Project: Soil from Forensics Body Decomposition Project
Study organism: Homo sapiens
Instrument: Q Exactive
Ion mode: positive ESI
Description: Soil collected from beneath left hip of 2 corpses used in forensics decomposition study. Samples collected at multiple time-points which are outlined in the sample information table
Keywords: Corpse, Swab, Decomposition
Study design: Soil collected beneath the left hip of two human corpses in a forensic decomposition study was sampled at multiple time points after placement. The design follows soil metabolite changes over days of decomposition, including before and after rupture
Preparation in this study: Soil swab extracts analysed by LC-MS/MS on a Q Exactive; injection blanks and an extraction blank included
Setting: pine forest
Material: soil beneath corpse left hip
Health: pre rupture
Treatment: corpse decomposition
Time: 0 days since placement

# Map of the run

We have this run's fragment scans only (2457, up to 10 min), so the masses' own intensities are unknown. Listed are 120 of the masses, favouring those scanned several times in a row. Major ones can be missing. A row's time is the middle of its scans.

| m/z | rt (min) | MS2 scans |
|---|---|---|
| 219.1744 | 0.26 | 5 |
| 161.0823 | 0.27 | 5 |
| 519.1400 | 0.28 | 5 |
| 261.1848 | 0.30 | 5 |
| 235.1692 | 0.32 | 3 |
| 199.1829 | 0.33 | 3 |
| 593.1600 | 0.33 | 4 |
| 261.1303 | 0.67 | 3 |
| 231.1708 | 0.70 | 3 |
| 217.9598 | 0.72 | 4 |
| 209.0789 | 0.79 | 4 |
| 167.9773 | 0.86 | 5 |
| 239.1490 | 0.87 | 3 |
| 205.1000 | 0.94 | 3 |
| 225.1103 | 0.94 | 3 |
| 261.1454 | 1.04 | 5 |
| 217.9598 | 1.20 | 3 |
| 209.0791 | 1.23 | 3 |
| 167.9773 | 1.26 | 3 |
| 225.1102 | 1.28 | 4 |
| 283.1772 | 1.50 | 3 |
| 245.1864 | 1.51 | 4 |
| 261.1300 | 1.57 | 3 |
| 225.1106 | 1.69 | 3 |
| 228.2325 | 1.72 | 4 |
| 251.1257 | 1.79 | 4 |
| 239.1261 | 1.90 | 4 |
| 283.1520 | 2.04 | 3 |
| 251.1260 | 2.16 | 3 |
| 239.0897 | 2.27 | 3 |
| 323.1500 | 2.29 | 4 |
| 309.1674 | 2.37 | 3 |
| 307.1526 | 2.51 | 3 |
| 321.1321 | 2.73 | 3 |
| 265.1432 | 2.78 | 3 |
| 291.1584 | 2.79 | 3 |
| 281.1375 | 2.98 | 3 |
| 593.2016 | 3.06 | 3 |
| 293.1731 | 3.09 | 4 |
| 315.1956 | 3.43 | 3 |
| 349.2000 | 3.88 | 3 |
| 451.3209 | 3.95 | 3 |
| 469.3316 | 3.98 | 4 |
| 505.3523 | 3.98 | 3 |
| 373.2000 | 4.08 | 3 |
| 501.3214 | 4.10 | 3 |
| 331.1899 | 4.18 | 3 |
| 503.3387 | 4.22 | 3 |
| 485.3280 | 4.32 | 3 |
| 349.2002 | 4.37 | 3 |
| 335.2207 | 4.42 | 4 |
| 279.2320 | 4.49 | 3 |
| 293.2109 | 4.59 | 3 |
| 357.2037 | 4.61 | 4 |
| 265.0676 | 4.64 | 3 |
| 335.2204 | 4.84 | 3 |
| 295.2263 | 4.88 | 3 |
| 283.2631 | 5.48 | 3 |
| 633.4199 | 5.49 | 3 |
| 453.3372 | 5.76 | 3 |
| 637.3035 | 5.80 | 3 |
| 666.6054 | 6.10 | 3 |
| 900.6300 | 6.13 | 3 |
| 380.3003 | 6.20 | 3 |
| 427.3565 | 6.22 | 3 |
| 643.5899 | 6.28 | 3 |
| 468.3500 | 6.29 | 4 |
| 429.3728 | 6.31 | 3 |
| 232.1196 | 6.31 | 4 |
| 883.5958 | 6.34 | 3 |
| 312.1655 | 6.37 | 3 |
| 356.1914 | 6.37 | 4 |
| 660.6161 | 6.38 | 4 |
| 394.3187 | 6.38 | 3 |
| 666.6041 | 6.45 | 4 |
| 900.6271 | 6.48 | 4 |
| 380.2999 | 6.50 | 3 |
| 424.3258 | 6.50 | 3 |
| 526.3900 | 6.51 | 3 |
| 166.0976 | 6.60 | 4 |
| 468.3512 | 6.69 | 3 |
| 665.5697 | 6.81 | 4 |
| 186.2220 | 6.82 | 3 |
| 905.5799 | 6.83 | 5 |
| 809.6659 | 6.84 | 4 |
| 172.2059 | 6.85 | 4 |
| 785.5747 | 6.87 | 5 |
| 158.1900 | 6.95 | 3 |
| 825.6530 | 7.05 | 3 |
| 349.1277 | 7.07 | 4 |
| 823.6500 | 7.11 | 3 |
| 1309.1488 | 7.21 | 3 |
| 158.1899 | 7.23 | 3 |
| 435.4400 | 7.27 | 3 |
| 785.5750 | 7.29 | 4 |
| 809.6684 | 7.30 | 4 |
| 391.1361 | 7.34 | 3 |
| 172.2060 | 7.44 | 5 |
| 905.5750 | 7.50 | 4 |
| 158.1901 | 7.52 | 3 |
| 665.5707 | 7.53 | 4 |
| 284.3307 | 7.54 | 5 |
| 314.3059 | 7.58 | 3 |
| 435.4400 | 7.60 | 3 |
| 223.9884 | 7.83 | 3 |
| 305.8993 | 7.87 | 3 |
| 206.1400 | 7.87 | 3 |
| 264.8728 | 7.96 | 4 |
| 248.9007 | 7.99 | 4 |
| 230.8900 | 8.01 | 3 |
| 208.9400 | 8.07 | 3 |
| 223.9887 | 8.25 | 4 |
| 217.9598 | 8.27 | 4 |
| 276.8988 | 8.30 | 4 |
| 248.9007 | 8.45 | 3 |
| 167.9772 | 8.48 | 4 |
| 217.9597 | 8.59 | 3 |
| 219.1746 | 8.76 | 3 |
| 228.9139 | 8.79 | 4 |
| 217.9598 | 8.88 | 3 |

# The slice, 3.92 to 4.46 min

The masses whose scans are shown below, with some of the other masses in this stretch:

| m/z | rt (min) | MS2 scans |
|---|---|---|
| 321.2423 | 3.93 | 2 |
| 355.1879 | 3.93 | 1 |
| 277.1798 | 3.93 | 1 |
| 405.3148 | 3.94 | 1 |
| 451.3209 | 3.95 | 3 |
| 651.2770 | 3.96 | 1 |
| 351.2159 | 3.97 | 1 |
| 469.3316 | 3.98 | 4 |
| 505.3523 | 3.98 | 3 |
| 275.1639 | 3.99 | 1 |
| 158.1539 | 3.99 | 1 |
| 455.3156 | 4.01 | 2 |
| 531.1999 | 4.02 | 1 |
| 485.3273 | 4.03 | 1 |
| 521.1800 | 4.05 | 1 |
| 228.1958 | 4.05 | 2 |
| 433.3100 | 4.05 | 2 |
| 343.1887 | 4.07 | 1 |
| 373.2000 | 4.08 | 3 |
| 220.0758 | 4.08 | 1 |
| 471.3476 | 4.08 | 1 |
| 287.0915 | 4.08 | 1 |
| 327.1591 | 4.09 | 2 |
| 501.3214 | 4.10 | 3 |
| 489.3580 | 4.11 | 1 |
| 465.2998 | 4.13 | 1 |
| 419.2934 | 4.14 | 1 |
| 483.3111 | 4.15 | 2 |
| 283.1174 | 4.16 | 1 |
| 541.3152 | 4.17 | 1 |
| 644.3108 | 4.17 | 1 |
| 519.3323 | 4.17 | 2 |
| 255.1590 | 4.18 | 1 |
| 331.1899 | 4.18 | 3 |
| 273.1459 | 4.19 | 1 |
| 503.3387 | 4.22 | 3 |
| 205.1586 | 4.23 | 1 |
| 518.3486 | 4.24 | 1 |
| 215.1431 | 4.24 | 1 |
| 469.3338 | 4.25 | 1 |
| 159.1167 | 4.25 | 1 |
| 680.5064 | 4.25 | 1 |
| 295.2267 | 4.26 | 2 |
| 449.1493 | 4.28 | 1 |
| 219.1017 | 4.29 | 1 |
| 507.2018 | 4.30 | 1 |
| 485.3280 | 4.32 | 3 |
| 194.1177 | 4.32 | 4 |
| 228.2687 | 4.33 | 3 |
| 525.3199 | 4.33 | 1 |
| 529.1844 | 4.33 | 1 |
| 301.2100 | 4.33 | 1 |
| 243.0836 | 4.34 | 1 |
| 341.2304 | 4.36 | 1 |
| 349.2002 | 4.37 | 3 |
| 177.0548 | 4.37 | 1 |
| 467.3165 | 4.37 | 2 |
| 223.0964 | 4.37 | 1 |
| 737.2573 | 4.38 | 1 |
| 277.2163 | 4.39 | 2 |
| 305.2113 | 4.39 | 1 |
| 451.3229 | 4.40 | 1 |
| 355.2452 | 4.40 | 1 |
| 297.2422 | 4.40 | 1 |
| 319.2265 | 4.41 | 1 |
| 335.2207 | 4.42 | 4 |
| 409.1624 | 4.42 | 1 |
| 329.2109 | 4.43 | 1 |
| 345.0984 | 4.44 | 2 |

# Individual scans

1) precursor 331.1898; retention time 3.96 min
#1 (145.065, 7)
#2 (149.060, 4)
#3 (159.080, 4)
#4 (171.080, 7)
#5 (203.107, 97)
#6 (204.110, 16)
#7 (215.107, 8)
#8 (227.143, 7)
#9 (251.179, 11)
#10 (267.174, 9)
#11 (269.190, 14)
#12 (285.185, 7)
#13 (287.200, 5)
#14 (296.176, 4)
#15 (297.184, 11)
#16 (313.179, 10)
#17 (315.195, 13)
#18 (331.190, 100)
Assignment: The ion is C20H27O4+. Class: Prenol lipids.

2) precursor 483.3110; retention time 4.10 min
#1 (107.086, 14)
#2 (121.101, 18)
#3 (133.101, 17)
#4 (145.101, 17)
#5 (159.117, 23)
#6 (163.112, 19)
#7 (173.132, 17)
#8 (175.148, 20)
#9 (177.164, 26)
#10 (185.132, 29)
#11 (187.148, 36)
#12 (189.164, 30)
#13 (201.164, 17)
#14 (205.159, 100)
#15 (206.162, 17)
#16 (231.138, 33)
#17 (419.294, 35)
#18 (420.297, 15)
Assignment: Mass differences fit CH2O2 + H2O to 419.294. Assigned product ions: 205.159 C14H21O+, 187.148 C14H19+. C30H43O5+; most likely C30H42O5 as [M+H]+. No structure assigned. Class: Prenol lipids.

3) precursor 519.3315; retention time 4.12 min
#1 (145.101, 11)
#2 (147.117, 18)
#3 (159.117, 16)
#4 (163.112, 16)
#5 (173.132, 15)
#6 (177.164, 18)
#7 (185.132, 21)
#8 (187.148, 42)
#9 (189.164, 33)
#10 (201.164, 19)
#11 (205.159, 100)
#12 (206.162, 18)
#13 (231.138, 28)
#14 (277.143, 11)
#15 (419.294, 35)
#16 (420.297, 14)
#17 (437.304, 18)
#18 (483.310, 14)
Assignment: C30H47O7+; most likely C30H46O7 as [M+H]+. No structure assigned.

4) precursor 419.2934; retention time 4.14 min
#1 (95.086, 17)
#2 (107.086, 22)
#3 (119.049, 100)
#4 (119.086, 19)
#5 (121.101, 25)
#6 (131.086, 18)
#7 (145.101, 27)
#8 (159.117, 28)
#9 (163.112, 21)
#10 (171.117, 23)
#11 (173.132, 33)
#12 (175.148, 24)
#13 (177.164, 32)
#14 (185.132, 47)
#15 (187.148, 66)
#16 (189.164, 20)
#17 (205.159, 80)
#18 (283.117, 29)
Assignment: Fragments with one fitting formula: 173.132 C13H17+, 171.117 C13H15+, 159.117 C12H15+, 145.101 C11H13+, 107.086 C8H11+. Formula candidates: C29H39O2+ 0.43; C21H43N2O4S+ 0.11.

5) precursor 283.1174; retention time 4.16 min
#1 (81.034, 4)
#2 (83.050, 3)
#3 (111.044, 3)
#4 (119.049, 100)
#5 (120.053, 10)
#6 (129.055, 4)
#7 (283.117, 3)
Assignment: The ion is best explained as C14H19O6+.

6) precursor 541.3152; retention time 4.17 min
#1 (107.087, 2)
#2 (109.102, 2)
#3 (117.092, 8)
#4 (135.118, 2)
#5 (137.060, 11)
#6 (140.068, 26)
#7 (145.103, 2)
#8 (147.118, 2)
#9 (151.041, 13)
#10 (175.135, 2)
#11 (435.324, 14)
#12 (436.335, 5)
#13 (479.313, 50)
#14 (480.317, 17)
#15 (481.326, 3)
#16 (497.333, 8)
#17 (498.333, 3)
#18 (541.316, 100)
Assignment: Elutes with scan 3, and together they fit one molecule, C30H46O7, as [M+H]+ there and [M+Na]+ here. That would make the ion C30H46NaO7+.

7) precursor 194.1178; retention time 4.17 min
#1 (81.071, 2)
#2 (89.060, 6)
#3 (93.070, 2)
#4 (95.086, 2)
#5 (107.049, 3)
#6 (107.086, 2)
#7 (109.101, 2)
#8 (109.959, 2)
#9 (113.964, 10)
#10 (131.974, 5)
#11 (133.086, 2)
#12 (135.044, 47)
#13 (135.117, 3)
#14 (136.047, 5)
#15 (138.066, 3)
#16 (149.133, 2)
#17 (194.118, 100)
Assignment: The ion is C11H16NO2+.

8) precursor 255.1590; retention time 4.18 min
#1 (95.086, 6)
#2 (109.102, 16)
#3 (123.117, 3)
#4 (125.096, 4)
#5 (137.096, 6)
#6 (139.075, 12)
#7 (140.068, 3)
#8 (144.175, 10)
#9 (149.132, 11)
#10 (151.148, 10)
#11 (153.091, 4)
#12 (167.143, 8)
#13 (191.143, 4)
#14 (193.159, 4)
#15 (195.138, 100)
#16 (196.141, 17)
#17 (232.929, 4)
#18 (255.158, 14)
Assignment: Mass differences fit C2H4O2 to 195.138, C6H10O4 to 109.102. C14H23O4+; most likely C14H22O4 as [M+H]+. No structure assigned.

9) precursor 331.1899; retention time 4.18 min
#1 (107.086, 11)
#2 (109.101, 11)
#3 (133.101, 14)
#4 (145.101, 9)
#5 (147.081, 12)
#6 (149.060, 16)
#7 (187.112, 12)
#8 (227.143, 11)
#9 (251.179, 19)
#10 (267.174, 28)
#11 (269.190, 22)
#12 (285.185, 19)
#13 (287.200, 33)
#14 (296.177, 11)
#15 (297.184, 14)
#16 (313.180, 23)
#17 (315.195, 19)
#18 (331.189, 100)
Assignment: Fragment formulas: 287.200 C19H27O2+, 267.174 C19H23O+. The ion is C20H27O4+.

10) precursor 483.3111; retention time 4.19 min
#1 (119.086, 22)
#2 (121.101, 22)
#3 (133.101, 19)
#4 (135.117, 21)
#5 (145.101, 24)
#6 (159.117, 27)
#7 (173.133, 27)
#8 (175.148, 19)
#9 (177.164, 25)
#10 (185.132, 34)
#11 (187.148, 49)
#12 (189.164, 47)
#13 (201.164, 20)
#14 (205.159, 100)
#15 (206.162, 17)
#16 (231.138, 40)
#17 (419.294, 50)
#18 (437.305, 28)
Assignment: Elutes with scan 3, and together they fit one molecule, C30H46O7, as [M+H]+ there and [M+H-2H2O]+ here. The ion is then C30H43O5+.

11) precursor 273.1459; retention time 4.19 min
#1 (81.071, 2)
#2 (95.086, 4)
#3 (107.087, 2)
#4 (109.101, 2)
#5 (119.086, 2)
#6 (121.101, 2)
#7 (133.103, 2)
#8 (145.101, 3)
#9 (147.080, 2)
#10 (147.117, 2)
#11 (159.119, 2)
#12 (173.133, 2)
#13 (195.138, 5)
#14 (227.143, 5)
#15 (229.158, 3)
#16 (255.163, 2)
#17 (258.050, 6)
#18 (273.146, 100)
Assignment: Ion formula probably C15H22NaO3+.

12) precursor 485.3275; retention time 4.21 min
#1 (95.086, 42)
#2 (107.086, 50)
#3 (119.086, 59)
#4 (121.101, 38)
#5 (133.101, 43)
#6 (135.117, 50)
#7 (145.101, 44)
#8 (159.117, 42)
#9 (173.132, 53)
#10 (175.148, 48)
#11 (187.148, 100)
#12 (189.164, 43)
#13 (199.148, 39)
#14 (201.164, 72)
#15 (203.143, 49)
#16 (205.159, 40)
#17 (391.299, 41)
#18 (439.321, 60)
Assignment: Fragment formulas: 439.321 C29H43O3+, 201.164 C15H21+, 187.148 C14H19+, 173.132 C13H17+, 119.086 C9H11+, 107.086 C8H11+. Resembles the [M+H]+ spectrum of ilexgeninA (CC1CCC2(C(=O)O)CCC3(C)C(=CCC4C5(C)CCC(O)C(C)(C(=O)O)C5CCC43C)C2C1(C)O, m/z 503.3367); the precursor differs by -H2O. That gives C30H45O5+. The link is tentative.

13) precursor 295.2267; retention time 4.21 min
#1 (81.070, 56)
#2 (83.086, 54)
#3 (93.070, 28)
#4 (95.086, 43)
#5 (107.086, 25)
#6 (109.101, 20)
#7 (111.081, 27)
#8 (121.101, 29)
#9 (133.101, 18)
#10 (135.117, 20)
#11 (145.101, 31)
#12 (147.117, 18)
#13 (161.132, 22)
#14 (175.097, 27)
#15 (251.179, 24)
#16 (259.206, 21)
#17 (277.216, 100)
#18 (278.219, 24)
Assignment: The ion is C18H31O3+.

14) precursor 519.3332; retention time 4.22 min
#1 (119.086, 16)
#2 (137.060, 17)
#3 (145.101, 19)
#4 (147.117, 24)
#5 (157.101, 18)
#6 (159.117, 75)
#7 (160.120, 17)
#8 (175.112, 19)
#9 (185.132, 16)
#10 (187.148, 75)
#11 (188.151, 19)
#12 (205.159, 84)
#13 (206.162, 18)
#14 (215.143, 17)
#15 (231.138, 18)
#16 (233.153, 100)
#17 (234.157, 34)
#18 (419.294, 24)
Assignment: Fragment formulas: 419.294 C29H39O2+, 233.153 C15H21O2+, 205.159 C14H21O+, 187.148 C14H19+, 159.117 C12H15+, 147.117 C11H15+. Ion formula probably C30H47O7+.

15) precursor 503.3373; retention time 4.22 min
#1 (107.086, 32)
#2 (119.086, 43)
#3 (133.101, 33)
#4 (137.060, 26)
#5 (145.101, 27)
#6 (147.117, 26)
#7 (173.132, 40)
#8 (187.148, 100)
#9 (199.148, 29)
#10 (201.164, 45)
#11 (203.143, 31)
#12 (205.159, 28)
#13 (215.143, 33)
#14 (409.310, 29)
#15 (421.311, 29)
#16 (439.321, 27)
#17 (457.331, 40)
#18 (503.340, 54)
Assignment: C30H47O6+; most likely C30H46O6 as [M+H]+. No structure assigned. Class: Prenol lipids.

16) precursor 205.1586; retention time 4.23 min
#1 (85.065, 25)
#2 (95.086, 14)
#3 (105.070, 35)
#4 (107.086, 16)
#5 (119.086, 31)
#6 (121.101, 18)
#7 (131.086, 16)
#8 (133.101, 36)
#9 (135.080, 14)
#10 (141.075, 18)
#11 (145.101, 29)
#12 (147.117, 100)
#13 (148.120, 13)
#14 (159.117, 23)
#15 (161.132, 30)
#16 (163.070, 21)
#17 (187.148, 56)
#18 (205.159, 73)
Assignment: The ion is C14H21O+.

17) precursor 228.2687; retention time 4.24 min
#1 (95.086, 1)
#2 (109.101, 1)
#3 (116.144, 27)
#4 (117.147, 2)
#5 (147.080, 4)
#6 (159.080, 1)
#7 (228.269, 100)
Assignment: The ion is C15H34N+. Class: Organonitrogen compounds.

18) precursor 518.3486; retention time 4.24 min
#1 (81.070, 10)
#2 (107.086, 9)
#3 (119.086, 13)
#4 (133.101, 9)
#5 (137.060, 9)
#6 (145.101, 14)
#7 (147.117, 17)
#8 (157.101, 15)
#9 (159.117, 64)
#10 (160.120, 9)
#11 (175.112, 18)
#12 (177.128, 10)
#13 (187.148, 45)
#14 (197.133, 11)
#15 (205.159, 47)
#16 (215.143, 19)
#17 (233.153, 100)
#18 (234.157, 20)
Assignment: Ion formula probably C30H48NO6+.

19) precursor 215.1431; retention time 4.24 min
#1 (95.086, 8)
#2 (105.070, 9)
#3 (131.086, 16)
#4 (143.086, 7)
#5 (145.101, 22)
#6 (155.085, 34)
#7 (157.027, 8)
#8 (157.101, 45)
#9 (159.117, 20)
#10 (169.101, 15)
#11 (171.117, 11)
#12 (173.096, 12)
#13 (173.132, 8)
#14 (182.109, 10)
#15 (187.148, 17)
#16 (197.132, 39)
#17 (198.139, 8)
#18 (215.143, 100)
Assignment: The ion is C15H19O+. Class: Prenol lipids.

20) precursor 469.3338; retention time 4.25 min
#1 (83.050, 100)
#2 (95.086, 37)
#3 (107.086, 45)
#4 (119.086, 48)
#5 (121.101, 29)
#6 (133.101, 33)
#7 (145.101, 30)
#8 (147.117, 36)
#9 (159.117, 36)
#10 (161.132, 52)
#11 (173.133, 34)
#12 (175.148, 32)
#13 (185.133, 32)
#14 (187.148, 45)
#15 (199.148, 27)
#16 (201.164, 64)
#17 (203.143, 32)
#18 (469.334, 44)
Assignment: C30H45O4+; most likely C30H44O4 as [M+H]+. No structure assigned. Class: Prenol lipids.
Chance of each structure for C30H44O4 [M+H]+: CC1(C(=O)O)CCC2(C)CCC3(C)C(=C2C1)CC(=O)C1C2(C)CCC(=O)C(C)(C)C2CCC13C (0.08) | CC1(C)CCC23CCC4(C)C(CCC5C6(C)CC(=O)C(=O)C(C)(C)C6CCC54C)C2C1OC3=O (0.03) | not listed (0.89)

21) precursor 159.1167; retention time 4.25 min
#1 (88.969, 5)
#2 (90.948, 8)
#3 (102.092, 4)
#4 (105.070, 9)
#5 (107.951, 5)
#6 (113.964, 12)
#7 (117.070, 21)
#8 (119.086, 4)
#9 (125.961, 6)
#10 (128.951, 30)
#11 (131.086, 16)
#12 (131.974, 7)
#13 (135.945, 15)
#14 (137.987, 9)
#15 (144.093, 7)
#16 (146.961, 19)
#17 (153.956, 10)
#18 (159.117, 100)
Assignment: Mass differences fit C2H4 to 131.086, C3H6 to 117.070. Ion formula probably C12H15+. Possibly formed in the source.

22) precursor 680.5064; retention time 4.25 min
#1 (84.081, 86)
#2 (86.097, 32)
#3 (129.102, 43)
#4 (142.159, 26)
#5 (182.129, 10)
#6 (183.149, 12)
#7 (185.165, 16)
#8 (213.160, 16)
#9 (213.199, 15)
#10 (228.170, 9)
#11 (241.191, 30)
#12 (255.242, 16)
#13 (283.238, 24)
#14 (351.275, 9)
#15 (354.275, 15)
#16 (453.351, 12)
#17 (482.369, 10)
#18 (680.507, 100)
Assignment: Ion formula probably C35H66N7O6+.

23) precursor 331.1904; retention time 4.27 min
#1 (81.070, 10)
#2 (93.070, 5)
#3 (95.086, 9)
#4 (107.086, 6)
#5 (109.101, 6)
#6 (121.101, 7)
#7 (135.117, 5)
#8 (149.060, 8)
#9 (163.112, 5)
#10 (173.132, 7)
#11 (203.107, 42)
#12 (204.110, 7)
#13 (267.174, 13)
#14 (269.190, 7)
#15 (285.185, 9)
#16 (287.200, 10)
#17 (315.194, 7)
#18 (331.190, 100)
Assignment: Assigned ions: 287.200 C19H27O2+, 267.174 C19H23O+, 203.107 C13H15O2+, 81.070 C6H9+. The ion is C20H27O4+.

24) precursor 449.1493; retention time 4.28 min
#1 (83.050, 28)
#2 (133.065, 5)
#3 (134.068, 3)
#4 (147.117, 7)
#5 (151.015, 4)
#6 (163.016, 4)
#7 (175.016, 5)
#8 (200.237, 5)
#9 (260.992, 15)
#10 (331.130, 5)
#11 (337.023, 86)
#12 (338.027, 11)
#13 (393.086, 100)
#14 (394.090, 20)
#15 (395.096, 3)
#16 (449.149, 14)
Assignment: Mass differences fit C4H8 to 393.086. Ion formula probably C19H31O8P2+.
Chance of each structure for C19H30O8P2 [M+H]+: CC(C)(C)c1ccc(OP2(=O)OCC3(COP(=O)(O)OC3)CO2)c(C(C)(C)C)c1 (0.51) | not listed (0.49)

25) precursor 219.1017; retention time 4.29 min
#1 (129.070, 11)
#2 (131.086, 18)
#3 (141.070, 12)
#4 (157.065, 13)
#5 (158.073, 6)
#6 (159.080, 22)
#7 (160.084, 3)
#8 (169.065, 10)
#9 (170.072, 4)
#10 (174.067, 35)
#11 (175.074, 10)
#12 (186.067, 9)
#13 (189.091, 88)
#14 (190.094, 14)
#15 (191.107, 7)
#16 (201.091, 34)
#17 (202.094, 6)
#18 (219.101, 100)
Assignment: The ion is C13H15O3+.

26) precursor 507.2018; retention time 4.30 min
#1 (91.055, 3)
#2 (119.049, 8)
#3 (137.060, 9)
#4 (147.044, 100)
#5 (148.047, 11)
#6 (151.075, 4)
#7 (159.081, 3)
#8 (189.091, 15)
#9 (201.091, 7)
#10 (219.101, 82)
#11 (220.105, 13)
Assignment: Neutral formula C29H30O8 ([M+H]+); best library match Lariciresinol p-coumarate, SMILES COc1cc(CC2COC(c3ccc(O)c(OC)c3)C2COC(=O)C=Cc2ccc(O)cc2)ccc1O.

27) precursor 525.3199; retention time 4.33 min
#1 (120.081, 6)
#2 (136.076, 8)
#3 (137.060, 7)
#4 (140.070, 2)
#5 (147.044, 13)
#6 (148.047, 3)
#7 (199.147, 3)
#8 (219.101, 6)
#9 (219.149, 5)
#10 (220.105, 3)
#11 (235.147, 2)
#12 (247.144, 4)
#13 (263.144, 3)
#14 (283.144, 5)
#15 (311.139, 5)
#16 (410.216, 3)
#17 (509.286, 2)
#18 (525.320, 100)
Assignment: Fragments with one fitting formula: 120.081 C8H10N+.

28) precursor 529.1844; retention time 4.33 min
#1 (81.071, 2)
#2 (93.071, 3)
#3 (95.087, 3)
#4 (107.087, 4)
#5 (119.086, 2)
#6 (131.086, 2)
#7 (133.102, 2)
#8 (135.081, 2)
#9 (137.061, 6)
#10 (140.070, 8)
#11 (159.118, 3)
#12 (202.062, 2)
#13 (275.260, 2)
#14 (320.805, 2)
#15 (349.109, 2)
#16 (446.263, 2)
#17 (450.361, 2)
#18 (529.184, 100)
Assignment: Elutes with scan 26, and together they fit one molecule, C29H30O8, as [M+H]+ there and [M+Na]+ here. So this ion is probably C29H30NaO8+.

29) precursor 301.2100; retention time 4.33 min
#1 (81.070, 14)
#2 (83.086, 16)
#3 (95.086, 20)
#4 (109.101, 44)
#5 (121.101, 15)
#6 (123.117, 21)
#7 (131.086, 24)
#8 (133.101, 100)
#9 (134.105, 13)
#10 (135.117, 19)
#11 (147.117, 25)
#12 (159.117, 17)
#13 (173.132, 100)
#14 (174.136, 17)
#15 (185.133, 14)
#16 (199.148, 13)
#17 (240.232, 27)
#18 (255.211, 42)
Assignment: Fragments with one fitting formula: 135.117 C10H15+, 123.117 C9H15+, 95.086 C7H11+, 83.086 C6H11+, 81.070 C6H9+. Formula candidates: C15H29N2O4+ 0.08.

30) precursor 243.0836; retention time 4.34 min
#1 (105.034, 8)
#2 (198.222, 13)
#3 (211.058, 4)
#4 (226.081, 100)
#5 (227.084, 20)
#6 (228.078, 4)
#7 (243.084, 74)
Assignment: Ion formula probably C15H15OS+.
Chance of each structure for C15H14OS [M+H]+: 2-ethyl-8-methyldibenzothiophene 5-oxide, CCc1ccc2c(c1)-c1cc(C)ccc1S2=O (0.15) | 9,9-dimethylthioxanthene 10-oxide, CC1(C)c2ccccc2S(=O)c2ccccc21 (0.11) | 3-ethyl-7-methyldibenzothiophene 5-oxide, CCc1ccc2c(c1)S(=O)c1cc(C)ccc1-2 (0.04) | not listed (0.70)

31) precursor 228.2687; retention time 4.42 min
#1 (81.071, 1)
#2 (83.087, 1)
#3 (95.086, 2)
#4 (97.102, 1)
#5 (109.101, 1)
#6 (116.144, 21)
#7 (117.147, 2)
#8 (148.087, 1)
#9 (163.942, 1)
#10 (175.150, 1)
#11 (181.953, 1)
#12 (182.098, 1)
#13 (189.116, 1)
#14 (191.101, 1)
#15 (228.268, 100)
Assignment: The ion is C15H34N+. Class: Organonitrogen compounds. A better scan would help confirm this.

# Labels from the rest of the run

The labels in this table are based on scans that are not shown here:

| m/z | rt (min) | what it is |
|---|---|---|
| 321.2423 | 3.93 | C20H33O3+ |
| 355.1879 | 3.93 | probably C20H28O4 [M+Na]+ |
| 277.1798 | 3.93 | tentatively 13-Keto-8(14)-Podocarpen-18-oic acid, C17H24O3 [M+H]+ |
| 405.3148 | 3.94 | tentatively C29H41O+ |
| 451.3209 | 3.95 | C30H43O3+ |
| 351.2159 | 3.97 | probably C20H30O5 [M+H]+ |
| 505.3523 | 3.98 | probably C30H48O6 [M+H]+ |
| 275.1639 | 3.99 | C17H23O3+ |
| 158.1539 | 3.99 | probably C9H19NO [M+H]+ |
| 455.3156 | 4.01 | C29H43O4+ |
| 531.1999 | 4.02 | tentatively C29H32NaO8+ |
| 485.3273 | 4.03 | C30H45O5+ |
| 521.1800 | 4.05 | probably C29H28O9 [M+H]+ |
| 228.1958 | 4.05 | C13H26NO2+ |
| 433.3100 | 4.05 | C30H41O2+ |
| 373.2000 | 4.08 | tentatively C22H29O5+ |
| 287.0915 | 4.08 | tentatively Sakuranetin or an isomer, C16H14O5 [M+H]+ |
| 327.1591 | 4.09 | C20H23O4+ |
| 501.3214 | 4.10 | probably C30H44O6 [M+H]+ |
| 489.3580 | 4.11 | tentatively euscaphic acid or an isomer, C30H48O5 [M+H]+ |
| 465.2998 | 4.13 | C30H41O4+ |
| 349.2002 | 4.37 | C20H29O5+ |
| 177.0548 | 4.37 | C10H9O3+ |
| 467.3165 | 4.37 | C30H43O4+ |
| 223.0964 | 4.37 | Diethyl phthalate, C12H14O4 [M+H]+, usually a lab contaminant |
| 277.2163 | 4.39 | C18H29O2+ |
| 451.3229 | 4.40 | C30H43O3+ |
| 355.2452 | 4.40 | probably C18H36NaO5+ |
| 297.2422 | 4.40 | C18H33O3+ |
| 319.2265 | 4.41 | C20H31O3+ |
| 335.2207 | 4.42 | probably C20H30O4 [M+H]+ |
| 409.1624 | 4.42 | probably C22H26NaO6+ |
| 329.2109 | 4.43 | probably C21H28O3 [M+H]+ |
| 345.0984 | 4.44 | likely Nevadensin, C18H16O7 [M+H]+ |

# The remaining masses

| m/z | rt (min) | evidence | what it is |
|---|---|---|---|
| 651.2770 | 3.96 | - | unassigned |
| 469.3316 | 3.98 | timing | probably [M+H-2H2O]+ of the molecule that gives 505.3523 (C30H48O6) |
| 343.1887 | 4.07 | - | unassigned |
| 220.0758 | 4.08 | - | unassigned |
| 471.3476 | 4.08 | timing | probably [M+H-H2O]+ of the molecule that gives 489.3580 (tentatively euscaphic acid or an isomer) |
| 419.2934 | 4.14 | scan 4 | unassigned |
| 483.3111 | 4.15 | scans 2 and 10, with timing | probably [M+H-2H2O]+ of the molecule that gives 519.3323 (C30H46O7) |
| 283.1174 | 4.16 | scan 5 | C14H19O6+ |
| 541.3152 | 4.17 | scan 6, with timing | probably [M+Na]+ of the molecule that gives 519.3323 (C30H46O7) |
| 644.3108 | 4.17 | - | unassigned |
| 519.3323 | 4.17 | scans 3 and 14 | probably C30H46O7 [M+H]+ |
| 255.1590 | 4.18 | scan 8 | probably C14H22O4 [M+H]+ |
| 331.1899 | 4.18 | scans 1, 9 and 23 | C20H27O4+ |
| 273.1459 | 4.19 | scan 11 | tentatively C15H22NaO3+ |
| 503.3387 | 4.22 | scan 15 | probably C30H46O6 [M+H]+ |
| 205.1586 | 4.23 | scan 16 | C14H21O+ |
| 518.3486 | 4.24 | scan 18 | tentatively C30H48NO6+ |
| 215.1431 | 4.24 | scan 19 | C15H19O+ |
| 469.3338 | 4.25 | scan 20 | probably C30H44O4 [M+H]+ |
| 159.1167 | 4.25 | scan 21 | tentatively C12H15+ |
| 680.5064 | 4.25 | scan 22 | tentatively C35H66N7O6+ |
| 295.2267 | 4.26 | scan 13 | C18H31O3+ |
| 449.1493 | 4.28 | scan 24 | tentatively C19H31O8P2+ |
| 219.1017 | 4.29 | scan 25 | C13H15O3+ |
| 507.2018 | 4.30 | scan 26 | putatively Lariciresinol p-coumarate, C29H30O8 [M+H]+ |
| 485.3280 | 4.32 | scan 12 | C30H45O5+ |
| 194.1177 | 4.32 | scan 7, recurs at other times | C11H16NO2+ (perhaps background, or a peak's tail) |
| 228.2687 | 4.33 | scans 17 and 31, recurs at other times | C15H34N+ (perhaps background, or a peak's tail) |
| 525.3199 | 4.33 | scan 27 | unassigned |
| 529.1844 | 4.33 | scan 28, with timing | probably [M+Na]+ of the molecule that gives 507.2018 (putatively Lariciresinol p-coumarate) |
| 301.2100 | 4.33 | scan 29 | unassigned |
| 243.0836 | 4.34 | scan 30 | tentatively C15H15OS+ |
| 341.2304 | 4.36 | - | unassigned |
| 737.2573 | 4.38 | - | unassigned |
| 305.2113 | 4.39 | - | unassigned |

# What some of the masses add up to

- At 3.98 min, 2 masses probably come from one molecule, C30H48O6: 505.3523 [M+H]+ and 469.3316 [M+H-2H2O]+.
- At 4.11 min, 2 masses probably come from one molecule, tentatively euscaphic acid or an isomer (C30H48O5): 489.3580 [M+H]+ and 471.3476 [M+H-H2O]+.
- At 4.17 min, 3 masses probably come from one molecule, C30H46O7: 519.3323 [M+H]+, 541.3152 [M+Na]+ and 483.3111 [M+H-2H2O]+.
- At 4.30 min, 2 masses probably come from one molecule, putatively Lariciresinol p-coumarate (C29H30O8): 507.2018 [M+H]+ and 529.1844 [M+Na]+.